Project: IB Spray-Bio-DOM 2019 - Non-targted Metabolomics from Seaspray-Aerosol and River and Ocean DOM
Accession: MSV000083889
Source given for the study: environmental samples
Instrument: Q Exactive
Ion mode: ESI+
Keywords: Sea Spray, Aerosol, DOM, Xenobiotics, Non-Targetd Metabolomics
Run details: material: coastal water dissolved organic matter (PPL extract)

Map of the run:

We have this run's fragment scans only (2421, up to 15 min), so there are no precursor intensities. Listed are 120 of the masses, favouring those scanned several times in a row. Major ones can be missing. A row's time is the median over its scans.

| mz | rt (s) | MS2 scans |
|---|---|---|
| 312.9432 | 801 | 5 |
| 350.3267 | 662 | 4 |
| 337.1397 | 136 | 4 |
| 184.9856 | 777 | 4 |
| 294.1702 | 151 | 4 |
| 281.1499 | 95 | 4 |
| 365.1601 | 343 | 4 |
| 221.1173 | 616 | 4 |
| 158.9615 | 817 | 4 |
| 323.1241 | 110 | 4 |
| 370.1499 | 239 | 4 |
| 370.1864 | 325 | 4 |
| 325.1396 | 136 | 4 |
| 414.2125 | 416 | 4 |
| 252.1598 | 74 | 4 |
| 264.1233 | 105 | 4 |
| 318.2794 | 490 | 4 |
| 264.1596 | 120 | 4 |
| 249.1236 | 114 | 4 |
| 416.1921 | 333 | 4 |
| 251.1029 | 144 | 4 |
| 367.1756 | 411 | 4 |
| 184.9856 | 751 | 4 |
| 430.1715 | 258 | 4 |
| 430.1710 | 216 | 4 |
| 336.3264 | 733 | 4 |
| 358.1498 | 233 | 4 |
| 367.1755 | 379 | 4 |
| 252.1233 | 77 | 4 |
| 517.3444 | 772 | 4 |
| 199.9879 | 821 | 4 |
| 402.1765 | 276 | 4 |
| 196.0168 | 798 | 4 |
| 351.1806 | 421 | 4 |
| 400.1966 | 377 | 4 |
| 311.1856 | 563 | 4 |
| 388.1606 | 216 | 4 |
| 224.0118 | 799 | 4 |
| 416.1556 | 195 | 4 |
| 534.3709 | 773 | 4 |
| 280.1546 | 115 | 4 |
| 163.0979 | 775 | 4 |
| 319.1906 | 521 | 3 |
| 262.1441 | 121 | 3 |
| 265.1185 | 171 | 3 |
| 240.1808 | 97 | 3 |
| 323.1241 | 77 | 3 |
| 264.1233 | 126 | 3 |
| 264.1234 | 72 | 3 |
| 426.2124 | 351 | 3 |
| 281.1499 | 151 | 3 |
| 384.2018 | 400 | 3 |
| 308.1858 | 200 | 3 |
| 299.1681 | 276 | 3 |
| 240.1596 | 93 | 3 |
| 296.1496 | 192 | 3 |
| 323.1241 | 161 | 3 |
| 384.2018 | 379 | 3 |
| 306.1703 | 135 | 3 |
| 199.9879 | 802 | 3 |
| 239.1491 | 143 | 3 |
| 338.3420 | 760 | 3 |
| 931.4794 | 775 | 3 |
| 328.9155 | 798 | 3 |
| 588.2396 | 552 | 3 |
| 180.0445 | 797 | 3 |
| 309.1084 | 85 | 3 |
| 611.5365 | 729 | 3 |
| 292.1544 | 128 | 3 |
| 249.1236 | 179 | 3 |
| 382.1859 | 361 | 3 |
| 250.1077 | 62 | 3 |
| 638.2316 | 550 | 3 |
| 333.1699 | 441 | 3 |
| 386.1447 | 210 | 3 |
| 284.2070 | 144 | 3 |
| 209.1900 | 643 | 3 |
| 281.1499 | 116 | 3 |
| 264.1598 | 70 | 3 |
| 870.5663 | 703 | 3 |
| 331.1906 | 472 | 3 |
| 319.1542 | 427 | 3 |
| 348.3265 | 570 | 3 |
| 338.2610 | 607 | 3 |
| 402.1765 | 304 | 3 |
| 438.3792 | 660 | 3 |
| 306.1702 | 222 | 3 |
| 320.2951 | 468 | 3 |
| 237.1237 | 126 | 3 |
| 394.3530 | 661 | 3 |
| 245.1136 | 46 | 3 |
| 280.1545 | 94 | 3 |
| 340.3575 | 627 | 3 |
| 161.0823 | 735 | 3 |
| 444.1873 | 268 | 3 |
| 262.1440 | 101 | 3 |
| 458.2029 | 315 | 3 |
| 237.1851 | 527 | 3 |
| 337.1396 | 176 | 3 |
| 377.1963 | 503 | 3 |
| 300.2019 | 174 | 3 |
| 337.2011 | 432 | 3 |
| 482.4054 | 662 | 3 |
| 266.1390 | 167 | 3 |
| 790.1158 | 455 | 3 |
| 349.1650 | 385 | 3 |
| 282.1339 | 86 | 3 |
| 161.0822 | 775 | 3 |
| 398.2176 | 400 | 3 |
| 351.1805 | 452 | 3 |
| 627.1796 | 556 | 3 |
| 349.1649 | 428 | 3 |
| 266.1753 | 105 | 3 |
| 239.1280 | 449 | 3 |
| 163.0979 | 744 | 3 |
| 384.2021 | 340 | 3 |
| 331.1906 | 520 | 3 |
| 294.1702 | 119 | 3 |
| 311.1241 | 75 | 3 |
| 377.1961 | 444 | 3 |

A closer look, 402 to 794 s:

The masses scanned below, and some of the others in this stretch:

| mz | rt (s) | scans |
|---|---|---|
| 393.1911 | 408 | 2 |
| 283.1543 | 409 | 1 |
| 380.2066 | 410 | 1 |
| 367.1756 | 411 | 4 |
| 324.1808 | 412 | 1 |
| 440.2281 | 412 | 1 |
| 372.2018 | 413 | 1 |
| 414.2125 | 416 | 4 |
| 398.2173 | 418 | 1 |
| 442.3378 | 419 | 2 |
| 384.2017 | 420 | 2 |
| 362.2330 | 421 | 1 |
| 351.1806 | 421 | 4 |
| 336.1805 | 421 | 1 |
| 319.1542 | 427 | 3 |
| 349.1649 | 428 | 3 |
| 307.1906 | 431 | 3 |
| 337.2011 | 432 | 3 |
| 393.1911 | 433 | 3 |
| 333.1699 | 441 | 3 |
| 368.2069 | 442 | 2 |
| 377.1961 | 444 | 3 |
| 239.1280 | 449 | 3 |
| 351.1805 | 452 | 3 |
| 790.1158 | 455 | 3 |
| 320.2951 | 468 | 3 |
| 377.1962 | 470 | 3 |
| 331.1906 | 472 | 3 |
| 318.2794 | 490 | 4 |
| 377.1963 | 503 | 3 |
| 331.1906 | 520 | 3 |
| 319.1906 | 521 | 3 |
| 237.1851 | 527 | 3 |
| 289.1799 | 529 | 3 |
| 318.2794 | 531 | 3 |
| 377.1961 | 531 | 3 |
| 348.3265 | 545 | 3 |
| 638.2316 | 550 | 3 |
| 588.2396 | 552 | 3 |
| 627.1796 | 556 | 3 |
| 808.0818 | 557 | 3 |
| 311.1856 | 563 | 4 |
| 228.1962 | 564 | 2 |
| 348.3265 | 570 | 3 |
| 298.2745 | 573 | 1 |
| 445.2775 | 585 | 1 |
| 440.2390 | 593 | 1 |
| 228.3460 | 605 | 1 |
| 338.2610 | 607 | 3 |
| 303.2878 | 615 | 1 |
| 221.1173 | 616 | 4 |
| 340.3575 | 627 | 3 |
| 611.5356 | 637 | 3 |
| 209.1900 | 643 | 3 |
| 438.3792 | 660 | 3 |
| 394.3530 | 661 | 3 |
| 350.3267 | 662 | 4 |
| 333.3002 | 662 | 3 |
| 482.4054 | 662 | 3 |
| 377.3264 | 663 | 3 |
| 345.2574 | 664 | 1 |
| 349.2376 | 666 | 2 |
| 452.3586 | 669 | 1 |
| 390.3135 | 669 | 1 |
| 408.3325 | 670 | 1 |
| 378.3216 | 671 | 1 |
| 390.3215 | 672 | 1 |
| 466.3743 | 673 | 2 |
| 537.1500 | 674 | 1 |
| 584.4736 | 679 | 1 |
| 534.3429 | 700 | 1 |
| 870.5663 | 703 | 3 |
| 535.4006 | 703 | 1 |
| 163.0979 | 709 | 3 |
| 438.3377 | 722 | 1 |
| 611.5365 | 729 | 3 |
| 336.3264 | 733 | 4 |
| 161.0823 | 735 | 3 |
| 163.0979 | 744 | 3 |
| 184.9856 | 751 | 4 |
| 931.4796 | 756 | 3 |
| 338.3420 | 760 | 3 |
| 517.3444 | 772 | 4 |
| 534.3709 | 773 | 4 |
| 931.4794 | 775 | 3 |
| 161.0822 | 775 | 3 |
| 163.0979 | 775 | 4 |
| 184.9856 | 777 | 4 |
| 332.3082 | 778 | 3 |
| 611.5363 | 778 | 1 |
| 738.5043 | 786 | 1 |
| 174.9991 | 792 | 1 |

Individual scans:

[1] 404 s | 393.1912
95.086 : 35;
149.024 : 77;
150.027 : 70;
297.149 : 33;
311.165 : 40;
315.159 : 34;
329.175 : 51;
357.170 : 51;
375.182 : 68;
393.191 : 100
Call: C21H29O7+; most likely C21H28O7 as [M+H]+. No structure assigned. Confidence 0.84. Class: Prenol lipids.
Assigned peaks: 393.191 C21H29O7+ (precursor) | 375.182 C21H27O6+ | 357.170 C21H25O5+ | 329.175 C20H25O4+ | 315.159 C19H23O4+ | 311.165 C20H23O3+ | 297.149 C19H21O3+ | 149.024 C8H5O3+ | 95.086 C7H11+

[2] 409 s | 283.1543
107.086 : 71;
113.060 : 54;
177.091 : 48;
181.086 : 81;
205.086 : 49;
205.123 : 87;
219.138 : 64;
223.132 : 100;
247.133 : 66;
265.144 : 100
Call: C15H23O5+; most likely C15H22O5 as [M+H]+. No structure assigned. Confidence 0.90.
Assigned peaks: 265.144 C15H21O4+ | 247.133 C15H19O3+ | 223.132 C13H19O3+ | 219.138 C14H19O2+ | 205.123 C13H17O2+ | 205.086 C12H13O3+ | 181.086 C10H13O3+ | 177.091 C11H13O2+ | 113.060 C6H9O2+ | 107.086 C8H11+

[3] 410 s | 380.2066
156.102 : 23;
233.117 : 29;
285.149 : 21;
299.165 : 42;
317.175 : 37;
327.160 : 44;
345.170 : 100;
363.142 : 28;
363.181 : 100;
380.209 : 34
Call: Composition C20H30NO6+; not identified further. Confidence 1.00.
Assigned peaks: 380.209 C20H30NO6+ (precursor) | 363.181 C20H27O6+ | 345.170 C20H25O5+ | 327.160 C20H23O4+ | 317.175 C19H25O4+ | 299.165 C19H23O3+ | 285.149 C18H21O3+ | 233.117 C14H17O3+ | 156.102 C8H14NO2+

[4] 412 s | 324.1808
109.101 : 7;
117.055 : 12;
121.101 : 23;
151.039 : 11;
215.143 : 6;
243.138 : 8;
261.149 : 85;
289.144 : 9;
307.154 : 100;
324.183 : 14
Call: Composition C17H26NO5+; not identified further. Confidence 1.00.
Assigned peaks: 324.183 C17H26NO5+ (precursor) | 307.154 C17H23O5+ | 289.144 C17H21O4+ | 261.149 C16H21O3+ | 243.138 C16H19O2+ | 215.143 C15H19O+ | 151.039 C8H7O3+ | 121.101 C9H13+ | 117.055 C5H9O3+ | 109.101 C8H13+

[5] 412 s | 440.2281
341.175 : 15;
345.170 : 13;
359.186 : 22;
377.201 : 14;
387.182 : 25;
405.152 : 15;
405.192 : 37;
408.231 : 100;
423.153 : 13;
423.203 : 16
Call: C22H34NO8+; most likely C22H30O8 as [M+NH4]+. No structure assigned. Confidence 0.97.
Assigned peaks: 423.203 C22H31O8+ | 405.192 C22H29O7+ | 387.182 C22H27O6+ | 359.186 C21H27O5+ | 345.170 C20H25O5+ | 341.175 C21H25O4+

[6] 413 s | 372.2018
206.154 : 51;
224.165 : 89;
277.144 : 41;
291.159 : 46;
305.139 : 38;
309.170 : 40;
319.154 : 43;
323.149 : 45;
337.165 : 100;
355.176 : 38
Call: Composition C18H30NO7+; not identified further. Confidence 0.99.
Assigned peaks: 355.176 C18H27O7+ | 337.165 C18H25O6+ | 323.149 C17H23O6+ | 319.154 C18H23O5+ | 309.170 C17H25O5+ | 305.139 C17H21O5+ | 291.159 C17H23O4+ | 277.144 C16H21O4+ | 224.165 C13H22NO2+ | 206.154 C13H20NO+

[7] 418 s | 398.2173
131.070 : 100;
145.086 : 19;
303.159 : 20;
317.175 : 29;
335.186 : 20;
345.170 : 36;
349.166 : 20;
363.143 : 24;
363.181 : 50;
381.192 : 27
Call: C20H32NO7+; most likely C20H28O7 as [M+NH4]+. No structure assigned. Confidence 0.95.
Assigned peaks: 381.192 C20H29O7+ | 363.181 C20H27O6+ | 349.166 C19H25O6+ | 345.170 C20H25O5+ | 335.186 C19H27O5+ | 317.175 C19H25O4+ | 303.159 C18H23O4+ | 145.086 C7H13O3+ | 131.070 C6H11O3+

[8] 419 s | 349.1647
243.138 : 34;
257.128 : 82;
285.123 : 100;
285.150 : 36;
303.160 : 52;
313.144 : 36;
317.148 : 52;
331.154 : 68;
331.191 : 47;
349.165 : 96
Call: C19H25O6+; most likely C19H24O6 as [M+H]+. No structure assigned. Confidence 0.80.
Assigned peaks: 349.165 C19H25O6+ (precursor) | 331.154 C19H23O5+ | 313.144 C19H21O4+ | 303.160 C18H23O4+ | 243.138 C16H19O2+

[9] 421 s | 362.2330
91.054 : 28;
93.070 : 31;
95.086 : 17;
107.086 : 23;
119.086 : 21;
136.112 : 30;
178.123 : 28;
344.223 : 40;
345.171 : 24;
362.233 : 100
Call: Composition C21H32NO4+; not identified further. Confidence 0.99.
Assigned peaks: 362.233 C21H32NO4+ (precursor) | 344.223 C21H30NO3+ | 178.123 C11H16NO+ | 136.112 C9H14N+ | 119.086 C9H11+ | 107.086 C8H11+ | 95.086 C7H11+ | 93.070 C7H9+ | 91.054 C7H7+

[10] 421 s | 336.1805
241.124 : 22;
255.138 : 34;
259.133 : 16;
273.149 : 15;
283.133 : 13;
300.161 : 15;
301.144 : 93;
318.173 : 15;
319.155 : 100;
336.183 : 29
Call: Composition C18H26NO5+; not identified further. Confidence 1.00.
Assigned peaks: 336.183 C18H26NO5+ (precursor) | 319.155 C18H23O5+ | 301.144 C18H21O4+ | 283.133 C18H19O3+ | 273.149 C17H21O3+ | 259.133 C16H19O3+ | 255.138 C17H19O2+

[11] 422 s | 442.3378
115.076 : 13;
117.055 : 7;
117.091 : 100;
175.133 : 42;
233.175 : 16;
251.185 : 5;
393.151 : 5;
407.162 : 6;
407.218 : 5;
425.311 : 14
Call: Tentatively PPG (7), CC(O)COC(C)COC(C)COC(C)COC(C)COC(C)COC(C)CO (C21H44O8, [M+NH4]+). Confidence 0.64. Class: Organooxygen compounds.
Assigned peaks: 425.311 C21H45O8+ | 251.185 C12H27O5+ | 233.175 C12H25O4+ | 175.133 C9H19O3+ | 117.091 C6H13O2+ | 117.055 C5H9O3+ | 115.076 C6H11O2+
Candidates for C21H44O8 [M+NH4]+, with the chance of each: PPG (7), CC(O)COC(C)COC(C)COC(C)COC(C)COC(C)COC(C)CO, p=0.64 | CC(O)COCC(C)OCC(C)OCC(C)OCC(C)OCC(C)OCC(C)O, p=0.04 | not listed, p=0.32

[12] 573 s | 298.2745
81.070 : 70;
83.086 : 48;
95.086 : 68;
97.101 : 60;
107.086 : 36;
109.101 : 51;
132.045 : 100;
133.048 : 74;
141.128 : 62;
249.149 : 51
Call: Composition C18H36NO2+; not identified further. Confidence 1.00.
Assigned peaks: 141.128 C9H17O+ | 109.101 C8H13+ | 107.086 C8H11+ | 97.101 C7H13+ | 95.086 C7H11+ | 83.086 C6H11+ | 81.070 C6H9+

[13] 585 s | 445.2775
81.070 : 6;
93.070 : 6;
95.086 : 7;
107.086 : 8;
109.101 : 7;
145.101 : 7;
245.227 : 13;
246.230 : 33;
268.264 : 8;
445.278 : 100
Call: Small ions: 145.101 C11H13+, 109.101 C8H13+, 107.086 C8H11+, 95.086 C7H11+, 93.070 C7H9+, 81.070 C6H9+. No formula scored well. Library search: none.

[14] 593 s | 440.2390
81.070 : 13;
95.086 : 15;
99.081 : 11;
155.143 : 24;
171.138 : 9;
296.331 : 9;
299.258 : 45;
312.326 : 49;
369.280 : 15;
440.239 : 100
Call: Small ions: 171.138 C10H19O2+, 155.143 C10H19O+, 99.081 C6H11O+, 95.086 C7H11+, 81.070 C6H9+. No formula scored well. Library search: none.

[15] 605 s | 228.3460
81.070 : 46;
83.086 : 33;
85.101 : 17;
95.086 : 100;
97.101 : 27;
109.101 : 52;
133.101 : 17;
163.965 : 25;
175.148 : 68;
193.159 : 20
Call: No formula scored well. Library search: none.

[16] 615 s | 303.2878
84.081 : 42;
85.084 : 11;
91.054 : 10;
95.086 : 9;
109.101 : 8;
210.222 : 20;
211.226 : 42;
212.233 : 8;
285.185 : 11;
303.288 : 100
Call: C21H36N+; most likely C21H36N as [M]+. No structure assigned. The selected precursor is its M+1 isotope peak. Confidence 0.71.

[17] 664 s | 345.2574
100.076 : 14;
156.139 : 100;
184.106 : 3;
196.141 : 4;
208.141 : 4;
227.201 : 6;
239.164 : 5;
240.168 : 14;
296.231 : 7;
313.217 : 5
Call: Small ions: 156.139 C9H18NO+, 100.076 C5H10NO+. No formula scored well. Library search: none.

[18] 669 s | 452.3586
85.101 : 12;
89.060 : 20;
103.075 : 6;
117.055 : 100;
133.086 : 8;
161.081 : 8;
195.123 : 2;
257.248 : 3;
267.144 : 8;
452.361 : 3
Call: [M+NH4]+ of C23H46O7; a weak lead is CCCCCCCCCCCCOCCOCCOCCOCCOCC(=O)OC or something close to it. Confidence 0.61. Class: Carboxylic acids and derivatives.
Assigned peaks: 452.361 C23H50NO7+ (precursor) | 267.144 C11H23O7+ | 161.081 C7H13O4+ | 133.086 C6H13O3+ | 117.055 C5H9O3+ | 103.075 C5H11O2+ | 89.060 C4H9O2+ | 85.101 C6H13+

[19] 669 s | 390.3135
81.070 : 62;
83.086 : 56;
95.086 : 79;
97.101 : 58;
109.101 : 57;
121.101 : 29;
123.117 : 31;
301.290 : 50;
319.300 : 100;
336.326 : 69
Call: Small ions: 123.117 C9H15+, 121.101 C9H13+, 109.101 C8H13+, 97.101 C7H13+, 95.086 C7H11+, 83.086 C6H11+, 81.070 C6H9+. No formula scored well. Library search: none.

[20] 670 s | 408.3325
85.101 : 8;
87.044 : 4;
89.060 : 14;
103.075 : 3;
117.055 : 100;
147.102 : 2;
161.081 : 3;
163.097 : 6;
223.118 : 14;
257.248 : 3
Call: [M+NH4]+ of C21H42O6; probably methyl 2-[2-[2-(2-dodecoxyethoxy)ethoxy]ethoxy]acetate, CCCCCCCCCCCCOCCOCCOCCOCC(=O)OC or a near isomer. Confidence 0.73.
Assigned peaks: 223.118 C9H19O6+ | 163.097 C7H15O4+ | 117.055 C5H9O3+ | 87.044 C4H7O2+ | 85.101 C6H13+

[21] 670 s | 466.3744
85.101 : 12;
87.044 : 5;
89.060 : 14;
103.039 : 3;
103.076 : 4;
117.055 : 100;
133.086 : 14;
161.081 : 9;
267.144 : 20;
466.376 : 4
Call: [M+NH4]+ of C24H48O7; a weak lead is CCCCCCCCCCCCCOCCOCCOCCOCCOCC(=O)OC or something close to it. Confidence 0.62.
Assigned peaks: 466.376 C24H52NO7+ (precursor) | 267.144 C11H23O7+ | 161.081 C7H13O4+ | 117.055 C5H9O3+ | 87.044 C4H7O2+ | 85.101 C6H13+

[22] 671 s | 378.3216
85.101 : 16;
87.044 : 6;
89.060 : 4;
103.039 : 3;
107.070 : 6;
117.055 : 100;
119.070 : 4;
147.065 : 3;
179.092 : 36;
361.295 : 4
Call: [M+NH4]+ of C20H40O5; a weak lead is methyl 2-[2-(2-tridecoxyethoxy)ethoxy]acetate, CCCCCCCCCCCCCOCCOCCOCC(=O)OC or something close to it. Confidence 0.54.
Assigned peaks: 179.092 C7H15O5+ | 119.070 C5H11O3+ | 117.055 C5H9O3+ | 107.070 C4H11O3+ | 87.044 C4H7O2+ | 85.101 C6H13+

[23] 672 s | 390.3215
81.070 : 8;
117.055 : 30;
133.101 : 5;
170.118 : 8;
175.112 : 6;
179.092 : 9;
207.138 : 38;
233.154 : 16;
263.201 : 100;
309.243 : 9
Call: Composition C21H44NO5+; not identified further. A better scan would help confirm this. Much of the strong signal is not assigned to this ion.

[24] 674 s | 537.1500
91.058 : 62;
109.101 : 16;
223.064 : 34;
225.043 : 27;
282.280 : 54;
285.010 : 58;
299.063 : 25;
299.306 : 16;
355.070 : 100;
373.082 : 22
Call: Likely siloxane background ion. Confidence 0.95.

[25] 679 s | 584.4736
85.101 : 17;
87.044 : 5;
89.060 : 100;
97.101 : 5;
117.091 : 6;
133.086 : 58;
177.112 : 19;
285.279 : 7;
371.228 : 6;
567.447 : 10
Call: [M+NH4]+ of C30H62O9; a weak lead is CCCCCCCCCCCCCCOCCOCCOCCOCCOCCOCCOCCOCCO or something close to it. Confidence 0.53.
Assigned peaks: 567.447 C30H63O9+ | 371.228 C16H35O9+ | 285.279 C18H37O2+ | 177.112 C8H17O4+ | 133.086 C6H13O3+ | 117.091 C6H13O2+ | 97.101 C7H13+ | 89.060 C4H9O2+ | 87.044 C4H7O2+ | 85.101 C6H13+
Candidates for C30H62O9 [M+NH4]+, with the chance of each: CCCCCCCCCCCCCCOCCOCCOCCOCCOCCOCCOCCOCCO, p=0.45 | not listed, p=0.55

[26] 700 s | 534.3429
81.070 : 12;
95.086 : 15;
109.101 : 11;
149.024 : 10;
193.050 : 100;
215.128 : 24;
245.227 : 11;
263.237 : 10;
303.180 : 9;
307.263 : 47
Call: C30H48NO7+; most likely C30H44O7 as [M+NH4]+. No structure assigned. Confidence 0.85.
Assigned peaks: 307.263 C20H35O2+ | 303.180 C15H27O6+ | 263.237 C18H31O+ | 245.227 C18H29+ | 215.128 C11H19O4+ | 193.050 C10H9O4+ | 149.024 C8H5O3+ | 109.101 C8H13+ | 95.086 C7H11+ | 81.070 C6H9+

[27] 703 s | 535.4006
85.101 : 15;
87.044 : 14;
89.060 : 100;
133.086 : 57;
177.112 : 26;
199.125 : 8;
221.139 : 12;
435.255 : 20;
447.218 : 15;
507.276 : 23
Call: Small ions: 133.086 C6H13O3+, 89.060 C4H9O2+, 87.044 C4H7O2+, 85.101 C6H13+. No formula scored well. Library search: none.

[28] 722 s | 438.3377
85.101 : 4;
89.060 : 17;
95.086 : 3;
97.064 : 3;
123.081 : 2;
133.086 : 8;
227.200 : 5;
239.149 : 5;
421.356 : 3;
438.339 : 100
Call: Small ions: 133.086 C6H13O3+, 123.081 C8H11O+, 95.086 C7H11+, 89.060 C4H9O2+, 85.101 C6H13+. No formula scored well. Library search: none.

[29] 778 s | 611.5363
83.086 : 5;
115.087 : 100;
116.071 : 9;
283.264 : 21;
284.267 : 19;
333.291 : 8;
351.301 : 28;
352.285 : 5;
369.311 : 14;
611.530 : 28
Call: [M+H]+ of C36H70N2O5; a weak lead is 5-amino-2-(9-tridecanoyloxyoctadecanoylamino)pentanoic acid, CCCCCCCCCCCCC(=O)OC(CCCCCCCCC)CCCCCCCC(=O)NC(CCCN)C(=O)O or something close to it. Confidence 0.53.
Assigned peaks: 611.530 C36H71N2O5+ (precursor) | 369.311 C21H41N2O3+ | 352.285 C21H38NO3+ | 351.301 C21H39N2O2+ | 333.291 C21H37N2O+ | 283.264 C18H35O2+ | 116.071 C5H10NO2+ | 115.087 C5H11N2O+ | 83.086 C6H11+

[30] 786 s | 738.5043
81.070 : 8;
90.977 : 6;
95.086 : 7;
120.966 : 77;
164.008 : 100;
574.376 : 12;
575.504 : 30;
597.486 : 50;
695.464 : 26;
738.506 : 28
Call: C39H74NNaO8P+; most likely C39H74NO8P as [M+Na]+. No structure assigned. Confidence 0.90. Class: Glycerophospholipids.
Assigned peaks: 738.506 C39H74NNaO8P+ (precursor) | 695.464 C37H69NaO8P+ | 575.504 C37H67O4+ | 164.008 C2H8NNaO4P+ | 95.086 C7H11+ | 81.070 C6H9+

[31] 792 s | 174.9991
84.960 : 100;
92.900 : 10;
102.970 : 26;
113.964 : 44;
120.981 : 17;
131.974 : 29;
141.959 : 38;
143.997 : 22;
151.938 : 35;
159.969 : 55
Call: Likely inorganic or metal-containing ion. Confidence 0.80.

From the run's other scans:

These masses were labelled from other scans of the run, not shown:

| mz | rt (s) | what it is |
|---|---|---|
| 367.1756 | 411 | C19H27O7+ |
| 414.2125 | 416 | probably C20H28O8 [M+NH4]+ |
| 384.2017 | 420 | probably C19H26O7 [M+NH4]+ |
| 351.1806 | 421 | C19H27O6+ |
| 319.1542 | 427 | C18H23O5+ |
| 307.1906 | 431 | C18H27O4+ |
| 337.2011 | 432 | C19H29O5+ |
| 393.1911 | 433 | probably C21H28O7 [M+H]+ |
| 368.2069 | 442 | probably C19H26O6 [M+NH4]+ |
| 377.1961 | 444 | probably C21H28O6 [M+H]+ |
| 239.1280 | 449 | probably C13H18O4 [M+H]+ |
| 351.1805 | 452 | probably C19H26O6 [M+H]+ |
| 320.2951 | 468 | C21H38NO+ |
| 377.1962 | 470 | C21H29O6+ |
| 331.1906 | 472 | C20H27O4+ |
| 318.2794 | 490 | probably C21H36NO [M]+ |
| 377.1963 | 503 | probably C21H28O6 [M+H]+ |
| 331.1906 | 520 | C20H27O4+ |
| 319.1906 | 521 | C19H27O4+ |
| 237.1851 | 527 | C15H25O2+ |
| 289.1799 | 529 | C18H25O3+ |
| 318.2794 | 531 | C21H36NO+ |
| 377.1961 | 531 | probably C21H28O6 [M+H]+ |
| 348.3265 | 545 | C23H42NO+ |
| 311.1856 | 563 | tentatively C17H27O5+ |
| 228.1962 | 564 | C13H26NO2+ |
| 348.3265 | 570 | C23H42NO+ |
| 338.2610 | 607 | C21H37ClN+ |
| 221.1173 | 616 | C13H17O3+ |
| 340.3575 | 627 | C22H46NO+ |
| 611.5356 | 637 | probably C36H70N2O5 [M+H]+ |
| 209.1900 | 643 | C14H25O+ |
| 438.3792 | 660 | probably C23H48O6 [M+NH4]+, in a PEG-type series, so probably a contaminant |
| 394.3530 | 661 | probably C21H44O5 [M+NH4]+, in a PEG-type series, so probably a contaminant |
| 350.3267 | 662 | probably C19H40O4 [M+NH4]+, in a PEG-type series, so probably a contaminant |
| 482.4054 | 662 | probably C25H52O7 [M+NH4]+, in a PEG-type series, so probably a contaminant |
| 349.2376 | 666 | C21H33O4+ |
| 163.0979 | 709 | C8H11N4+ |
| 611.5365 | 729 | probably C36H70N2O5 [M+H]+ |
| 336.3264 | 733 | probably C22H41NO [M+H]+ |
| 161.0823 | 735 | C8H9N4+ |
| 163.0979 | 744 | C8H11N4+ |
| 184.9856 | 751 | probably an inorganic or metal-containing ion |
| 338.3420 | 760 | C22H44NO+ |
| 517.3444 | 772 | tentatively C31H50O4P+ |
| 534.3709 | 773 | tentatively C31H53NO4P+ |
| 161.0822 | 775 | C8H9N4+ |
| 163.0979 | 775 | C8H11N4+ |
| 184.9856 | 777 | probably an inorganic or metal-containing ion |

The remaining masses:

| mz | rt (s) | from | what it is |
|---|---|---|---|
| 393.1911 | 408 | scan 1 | probably C21H28O7 [M+H]+ |
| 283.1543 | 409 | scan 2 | probably C15H22O5 [M+H]+ |
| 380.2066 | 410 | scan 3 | C20H30NO6+ |
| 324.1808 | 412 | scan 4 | C17H26NO5+ |
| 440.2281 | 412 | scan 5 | probably C22H30O8 [M+NH4]+ |
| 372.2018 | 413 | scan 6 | C18H30NO7+ |
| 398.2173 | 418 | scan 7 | probably C20H28O7 [M+NH4]+ |
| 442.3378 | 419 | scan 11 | tentatively PPG (7), C21H44O8 [M+NH4]+, usually a lab contaminant |
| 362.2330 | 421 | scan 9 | C21H32NO4+ |
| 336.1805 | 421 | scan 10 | C18H26NO5+ |
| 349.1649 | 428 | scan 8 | probably C19H24O6 [M+H]+ |
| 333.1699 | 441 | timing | probably [M+H-H2O]+ of the molecule that gives 368.2069 (C19H26O6) |
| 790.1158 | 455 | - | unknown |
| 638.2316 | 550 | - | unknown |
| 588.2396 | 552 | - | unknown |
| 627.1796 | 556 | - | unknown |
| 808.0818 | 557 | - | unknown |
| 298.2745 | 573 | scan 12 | C18H36NO2+ |
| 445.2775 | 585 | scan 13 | unknown |
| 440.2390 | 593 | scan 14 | unknown |
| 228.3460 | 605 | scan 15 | unknown |
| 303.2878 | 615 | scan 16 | perhaps an isotope peak of C21H36N+ |
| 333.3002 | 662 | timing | probably [M+H]+ of the molecule that gives 350.3267 (C19H40O4), in a PEG-type series, so probably a contaminant |
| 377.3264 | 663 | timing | probably [M+H]+ of the molecule that gives 394.3530 (C21H44O5), in a PEG-type series, so probably a contaminant |
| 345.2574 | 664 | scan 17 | unknown |
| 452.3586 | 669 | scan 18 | tentatively CCCCCCCCCCCCOCCOCCOCCOCCOCC(=O)OC or an isomer, C23H46O7 [M+NH4]+, usually a lab contaminant |
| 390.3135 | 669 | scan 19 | unknown |
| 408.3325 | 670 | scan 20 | likely methyl 2-[2-[2-(2-dodecoxyethoxy)ethoxy]ethoxy]acetate or an isomer, C21H42O6 [M+NH4]+, usually a lab contaminant |
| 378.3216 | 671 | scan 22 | tentatively methyl 2-[2-(2-tridecoxyethoxy)ethoxy]acetate or an isomer, C20H40O5 [M+NH4]+, usually a lab contaminant |
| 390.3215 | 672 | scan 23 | probably C21H44NO5+ (the spectrum may be mixed) |
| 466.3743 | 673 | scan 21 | tentatively CCCCCCCCCCCCCOCCOCCOCCOCCOCC(=O)OC or an isomer, C24H48O7 [M+NH4]+, usually a lab contaminant |
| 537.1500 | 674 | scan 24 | probably a siloxane background ion |
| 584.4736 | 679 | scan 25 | tentatively CCCCCCCCCCCCCCOCCOCCOCCOCCOCCOCCOCCOCCO or an isomer, C30H62O9 [M+NH4]+, usually a lab contaminant |
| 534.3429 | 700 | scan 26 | probably C30H44O7 [M+NH4]+ |
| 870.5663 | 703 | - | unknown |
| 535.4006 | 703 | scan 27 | unknown |
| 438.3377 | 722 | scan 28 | unknown |
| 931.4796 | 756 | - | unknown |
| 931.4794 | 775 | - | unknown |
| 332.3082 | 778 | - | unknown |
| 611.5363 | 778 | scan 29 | tentatively 5-amino-2-(9-tridecanoyloxyoctadecanoylamino)pentanoic acid or an isomer, C36H70N2O5 [M+H]+ |
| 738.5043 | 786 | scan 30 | probably C39H74NO8P [M+Na]+ |
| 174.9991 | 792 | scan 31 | probably an inorganic or metal-containing ion |

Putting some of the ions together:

- At 442 s, 2 masses probably come from one molecule, C19H26O6: 368.2069 [M+NH4]+ and 333.1699 [M+H-H2O]+.
- At 661 s, 2 masses probably come from one molecule, C21H44O5, in a PEG-type series, so probably a contaminant: 394.3530 [M+NH4]+ and 377.3264 [M+H]+.
- At 662 s, 2 masses probably come from one molecule, C19H40O4, in a PEG-type series, so probably a contaminant: 350.3267 [M+NH4]+ and 333.3002 [M+H]+.